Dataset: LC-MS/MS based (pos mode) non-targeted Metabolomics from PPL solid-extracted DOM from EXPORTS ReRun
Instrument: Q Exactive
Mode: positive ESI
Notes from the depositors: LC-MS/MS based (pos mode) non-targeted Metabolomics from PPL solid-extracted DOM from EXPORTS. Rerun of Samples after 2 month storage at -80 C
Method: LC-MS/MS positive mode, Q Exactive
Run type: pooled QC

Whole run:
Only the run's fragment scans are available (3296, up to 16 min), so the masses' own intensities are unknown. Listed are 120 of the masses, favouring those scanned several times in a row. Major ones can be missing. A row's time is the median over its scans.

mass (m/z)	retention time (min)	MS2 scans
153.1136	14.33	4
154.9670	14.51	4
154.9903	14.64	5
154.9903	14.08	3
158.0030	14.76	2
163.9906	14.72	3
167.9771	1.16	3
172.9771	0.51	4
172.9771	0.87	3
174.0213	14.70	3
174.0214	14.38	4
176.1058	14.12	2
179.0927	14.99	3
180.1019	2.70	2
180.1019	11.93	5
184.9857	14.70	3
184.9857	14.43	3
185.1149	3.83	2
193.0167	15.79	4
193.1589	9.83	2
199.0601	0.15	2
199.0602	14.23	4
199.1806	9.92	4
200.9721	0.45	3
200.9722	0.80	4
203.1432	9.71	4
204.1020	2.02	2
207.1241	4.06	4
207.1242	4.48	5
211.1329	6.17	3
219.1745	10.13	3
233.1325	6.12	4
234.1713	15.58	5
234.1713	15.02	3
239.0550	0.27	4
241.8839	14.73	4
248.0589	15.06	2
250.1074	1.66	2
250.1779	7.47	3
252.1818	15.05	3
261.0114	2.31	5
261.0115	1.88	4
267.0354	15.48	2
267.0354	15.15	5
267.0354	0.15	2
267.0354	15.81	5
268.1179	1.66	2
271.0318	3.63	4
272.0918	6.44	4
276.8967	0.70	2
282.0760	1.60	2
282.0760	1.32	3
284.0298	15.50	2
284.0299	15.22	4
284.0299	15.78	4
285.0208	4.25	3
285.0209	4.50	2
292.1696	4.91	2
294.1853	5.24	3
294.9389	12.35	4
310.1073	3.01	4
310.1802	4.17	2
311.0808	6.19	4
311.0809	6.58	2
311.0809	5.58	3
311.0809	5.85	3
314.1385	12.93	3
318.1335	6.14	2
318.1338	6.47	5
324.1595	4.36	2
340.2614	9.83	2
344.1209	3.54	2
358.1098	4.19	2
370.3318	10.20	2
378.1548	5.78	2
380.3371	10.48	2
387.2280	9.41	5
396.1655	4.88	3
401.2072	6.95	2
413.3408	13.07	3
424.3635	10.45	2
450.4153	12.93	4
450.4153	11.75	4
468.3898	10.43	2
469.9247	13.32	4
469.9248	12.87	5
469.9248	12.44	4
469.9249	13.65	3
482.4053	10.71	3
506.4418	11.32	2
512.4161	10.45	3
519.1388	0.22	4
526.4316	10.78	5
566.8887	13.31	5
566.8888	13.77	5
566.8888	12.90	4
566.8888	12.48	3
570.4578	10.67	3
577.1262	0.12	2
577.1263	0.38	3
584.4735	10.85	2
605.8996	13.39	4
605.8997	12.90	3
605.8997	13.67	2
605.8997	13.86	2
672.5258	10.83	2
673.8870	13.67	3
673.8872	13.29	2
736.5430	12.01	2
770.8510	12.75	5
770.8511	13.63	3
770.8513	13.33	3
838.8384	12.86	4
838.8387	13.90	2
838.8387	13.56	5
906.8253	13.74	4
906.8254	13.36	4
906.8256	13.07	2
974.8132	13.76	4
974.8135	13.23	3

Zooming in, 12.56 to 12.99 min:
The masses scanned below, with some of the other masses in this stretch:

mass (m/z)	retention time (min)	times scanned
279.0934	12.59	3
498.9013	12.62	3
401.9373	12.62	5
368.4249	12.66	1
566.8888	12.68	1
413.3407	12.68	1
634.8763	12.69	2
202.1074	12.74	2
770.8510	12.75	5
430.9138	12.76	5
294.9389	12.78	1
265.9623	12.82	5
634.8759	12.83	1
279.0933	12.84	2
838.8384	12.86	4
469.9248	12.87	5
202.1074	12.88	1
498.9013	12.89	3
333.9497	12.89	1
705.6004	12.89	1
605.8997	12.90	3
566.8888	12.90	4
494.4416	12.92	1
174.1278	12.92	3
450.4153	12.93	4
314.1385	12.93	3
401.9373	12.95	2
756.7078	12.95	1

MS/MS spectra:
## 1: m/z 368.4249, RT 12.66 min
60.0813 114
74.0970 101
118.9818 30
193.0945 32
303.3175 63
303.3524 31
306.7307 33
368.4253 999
Ion formula probably C25H54N+. Estimated probability 0.74. Likely class: Organonitrogen compounds.
Chance of each structure for C25H54N [M]+:
- docosyl(trimethyl)azanium, CCCCCCCCCCCCCCCCCCCCCC[N+](C)(C)C: 20%
- docosan-3-yl(trimethyl)azanium, CCCCCCCCCCCCCCCCCCCC(CC)[N+](C)(C)C: 3%
- not listed: 77%

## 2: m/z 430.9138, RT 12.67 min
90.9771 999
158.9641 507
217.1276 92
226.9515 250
Reads as salt cluster ion. Estimated probability 0.84.

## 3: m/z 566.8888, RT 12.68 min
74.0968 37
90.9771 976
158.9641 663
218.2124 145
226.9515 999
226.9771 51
Reads as salt cluster ion. Estimated probability 0.80.

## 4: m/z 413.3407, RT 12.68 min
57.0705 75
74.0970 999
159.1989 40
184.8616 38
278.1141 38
No confident match or formula.

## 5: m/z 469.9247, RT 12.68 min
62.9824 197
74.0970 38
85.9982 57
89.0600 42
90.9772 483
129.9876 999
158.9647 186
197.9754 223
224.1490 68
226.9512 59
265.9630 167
Reads as inorganic or metal-containing ion. Estimated probability 0.80.

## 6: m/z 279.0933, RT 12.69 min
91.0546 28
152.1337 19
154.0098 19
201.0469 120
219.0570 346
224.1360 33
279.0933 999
Neutral losses: C6H6 to 201.0469. Ion formula probably C18H16OP+.

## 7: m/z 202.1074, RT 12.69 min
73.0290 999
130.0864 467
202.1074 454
Peaks explained: 130.0864 C6H12NO2+, 73.0290 C3H5O2+. Ion formula C9H16NO4+; adduct and structure open. Estimated probability 0.99. Likely class: Carboxylic acids and derivatives.

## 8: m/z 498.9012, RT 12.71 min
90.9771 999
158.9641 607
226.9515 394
Reads as salt cluster ion. Estimated probability 0.96.

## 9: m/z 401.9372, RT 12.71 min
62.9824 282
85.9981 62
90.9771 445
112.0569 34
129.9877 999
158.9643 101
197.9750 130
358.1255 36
Reads as inorganic or metal-containing ion. Estimated probability 0.80.

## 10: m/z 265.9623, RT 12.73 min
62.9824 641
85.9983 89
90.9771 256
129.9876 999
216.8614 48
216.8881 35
Reads as inorganic or metal-containing ion. Estimated probability 0.80.

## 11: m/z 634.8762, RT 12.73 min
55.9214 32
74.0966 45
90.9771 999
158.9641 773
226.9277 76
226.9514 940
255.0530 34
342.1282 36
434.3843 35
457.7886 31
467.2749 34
Reads as salt cluster ion. Estimated probability 0.80.

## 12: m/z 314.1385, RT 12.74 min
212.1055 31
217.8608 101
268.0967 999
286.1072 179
Neutral losses: C2H4 to 286.1072, C2H6O to 268.0967. Likely Coumarin 314, CCOC(=O)c1cc2cc3c4c(c2oc1=O)CCCN4CCC3 (C18H19NO4, [M+H]+). Estimated probability 0.89. Likely class: Coumarins and derivatives.
Chance of each structure for C18H19NO4 [M+H]+:
- Coumarin 314, CCOC(=O)c1cc2cc3c4c(c2oc1=O)CCCN4CCC3: 89%
- not listed: 11%

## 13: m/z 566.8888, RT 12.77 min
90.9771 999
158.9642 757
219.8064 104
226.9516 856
Reads as salt cluster ion. Estimated probability 0.80.

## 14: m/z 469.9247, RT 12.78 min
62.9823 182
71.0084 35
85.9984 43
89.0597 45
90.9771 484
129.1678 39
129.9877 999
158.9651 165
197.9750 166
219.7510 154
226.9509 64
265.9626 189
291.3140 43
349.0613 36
Reads as inorganic or metal-containing ion. Estimated probability 0.80.

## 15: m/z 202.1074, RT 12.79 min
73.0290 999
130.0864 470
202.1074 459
Ion formula C9H16NO4+; adduct and structure open. Estimated probability 0.99. Likely class: Carboxylic acids and derivatives.

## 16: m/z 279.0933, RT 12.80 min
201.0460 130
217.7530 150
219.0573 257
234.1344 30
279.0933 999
Neutral losses: C6H6 to 201.0460. Ion formula probably C18H16OP+. A better scan would help confirm this.

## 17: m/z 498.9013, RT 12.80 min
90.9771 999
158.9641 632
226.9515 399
Reads as salt cluster ion. Estimated probability 0.96.

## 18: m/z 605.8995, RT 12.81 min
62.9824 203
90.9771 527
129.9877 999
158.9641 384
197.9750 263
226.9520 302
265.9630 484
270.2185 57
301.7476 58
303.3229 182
Reads as inorganic or metal-containing ion. Estimated probability 0.80.

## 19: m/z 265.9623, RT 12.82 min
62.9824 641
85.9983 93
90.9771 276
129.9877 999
Reads as inorganic or metal-containing ion. Estimated probability 0.80.

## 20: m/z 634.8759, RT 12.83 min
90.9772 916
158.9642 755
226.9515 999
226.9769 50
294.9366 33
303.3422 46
Reads as salt cluster ion. Estimated probability 0.80.

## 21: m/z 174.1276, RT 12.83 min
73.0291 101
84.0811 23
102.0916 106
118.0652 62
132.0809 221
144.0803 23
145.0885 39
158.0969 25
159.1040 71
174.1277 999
Neutral losses: C3H6 to 132.0809, C4H8 to 118.0652. Assigned product ions: 132.0809 C9H10N+, 118.0652 C8H8N+. Likely 2,2,4-Trimethyl-1,2-dihydroquinoline, CC1=CC(C)(C)Nc2ccccc21 (C12H15N, [M+H]+). Estimated probability 0.76. Likely class: Quinolines and derivatives.
Chance of each structure for C12H15N [M+H]+:
- 2,2,4-Trimethyl-1,2-dihydroquinoline, CC1=CC(C)(C)Nc2ccccc21: 76%
- not listed: 24%

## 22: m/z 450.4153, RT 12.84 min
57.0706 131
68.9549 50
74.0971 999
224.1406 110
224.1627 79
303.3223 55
Not annotated.

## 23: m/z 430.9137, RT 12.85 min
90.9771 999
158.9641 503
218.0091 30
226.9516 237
Reads as salt cluster ion. Estimated probability 0.84.

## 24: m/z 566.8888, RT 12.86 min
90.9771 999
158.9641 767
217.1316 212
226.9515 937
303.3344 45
Reads as salt cluster ion. Estimated probability 0.80.

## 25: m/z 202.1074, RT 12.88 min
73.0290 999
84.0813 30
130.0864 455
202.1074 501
Ion formula C9H16NO4+; adduct and structure open. Estimated probability 0.99. Likely class: Carboxylic acids and derivatives.

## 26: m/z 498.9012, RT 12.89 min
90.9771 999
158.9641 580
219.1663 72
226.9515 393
Reads as salt cluster ion. Estimated probability 0.96.

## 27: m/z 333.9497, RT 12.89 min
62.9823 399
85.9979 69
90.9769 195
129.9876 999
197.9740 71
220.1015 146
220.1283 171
Reads as inorganic or metal-containing ion. Estimated probability 0.80.

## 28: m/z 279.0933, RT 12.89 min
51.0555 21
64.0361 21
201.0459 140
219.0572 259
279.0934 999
Neutral losses: C6H6 to 201.0459. Ion formula probably C18H16OP+. A better scan would help confirm this.

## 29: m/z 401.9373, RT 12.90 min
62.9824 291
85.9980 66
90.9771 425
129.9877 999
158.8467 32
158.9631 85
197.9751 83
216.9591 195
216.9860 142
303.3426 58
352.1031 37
Reads as inorganic or metal-containing ion. Estimated probability 0.80.

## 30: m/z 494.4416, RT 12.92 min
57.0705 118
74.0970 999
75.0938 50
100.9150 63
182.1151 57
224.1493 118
Unknown.

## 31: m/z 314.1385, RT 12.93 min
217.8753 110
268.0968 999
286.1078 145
Neutral losses: C2H4 to 286.1078, C2H6O to 268.0968. [M+H]+ of C18H19NO4; best candidate, uncertain: 2-[4-(Diethylamino)-2-hydroxybenzoyl]benzoic acid, CCN(CC)c1ccc(C(=O)c2ccccc2C(=O)O)c(O)c1. The call may need more than this one scan. Estimated probability 0.53.
Chance of each structure for C18H19NO4 [M+H]+:
- 2-[4-(Diethylamino)-2-hydroxybenzoyl]benzoic acid, CCN(CC)c1ccc(C(=O)c2ccccc2C(=O)O)c(O)c1: 53%
- not listed: 47%

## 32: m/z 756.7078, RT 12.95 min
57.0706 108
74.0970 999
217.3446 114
Ion formula probably C46H94NO6+. Estimated probability 0.72.

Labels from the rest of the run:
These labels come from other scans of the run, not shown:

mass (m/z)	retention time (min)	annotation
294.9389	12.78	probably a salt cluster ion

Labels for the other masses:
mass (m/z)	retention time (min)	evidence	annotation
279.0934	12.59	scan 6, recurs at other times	tentatively C18H16OP+ (perhaps background, or a peak's tail)
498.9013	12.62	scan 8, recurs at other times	probably a salt cluster ion (perhaps background, or a peak's tail)
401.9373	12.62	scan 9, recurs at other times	probably an inorganic or metal-containing ion (perhaps background, or a peak's tail)
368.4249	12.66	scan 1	tentatively C25H54N+
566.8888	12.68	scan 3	probably a salt cluster ion
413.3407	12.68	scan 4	unassigned
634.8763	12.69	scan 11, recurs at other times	probably a salt cluster ion (perhaps background, or a peak's tail)
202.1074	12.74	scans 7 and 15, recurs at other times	C9H16NO4+ (perhaps background, or a peak's tail)
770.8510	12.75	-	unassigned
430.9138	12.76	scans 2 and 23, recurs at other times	probably a salt cluster ion (perhaps background, or a peak's tail)
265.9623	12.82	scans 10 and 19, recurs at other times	probably an inorganic or metal-containing ion (perhaps background, or a peak's tail)
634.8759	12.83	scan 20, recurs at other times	probably a salt cluster ion (perhaps background, or a peak's tail)
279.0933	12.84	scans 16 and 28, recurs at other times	tentatively C18H16OP+ (perhaps background, or a peak's tail)
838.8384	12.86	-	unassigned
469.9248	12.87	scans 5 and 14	probably an inorganic or metal-containing ion
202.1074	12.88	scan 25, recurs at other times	C9H16NO4+ (perhaps background, or a peak's tail)
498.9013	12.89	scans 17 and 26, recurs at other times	probably a salt cluster ion (perhaps background, or a peak's tail)
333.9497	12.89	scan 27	probably an inorganic or metal-containing ion
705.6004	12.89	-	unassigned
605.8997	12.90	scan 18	probably an inorganic or metal-containing ion
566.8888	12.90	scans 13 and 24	probably a salt cluster ion
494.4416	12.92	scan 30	unassigned
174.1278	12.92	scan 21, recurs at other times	likely 2,2,4-Trimethyl-1,2-dihydroquinoline, C12H15N [M+H]+, usually a lab contaminant (perhaps background, or a peak's tail)
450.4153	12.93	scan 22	unassigned
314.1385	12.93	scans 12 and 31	likely Coumarin 314, C18H19NO4 [M+H]+, usually a lab contaminant
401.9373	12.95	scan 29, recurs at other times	probably an inorganic or metal-containing ion (perhaps background, or a peak's tail)
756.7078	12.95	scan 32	tentatively C46H94NO6+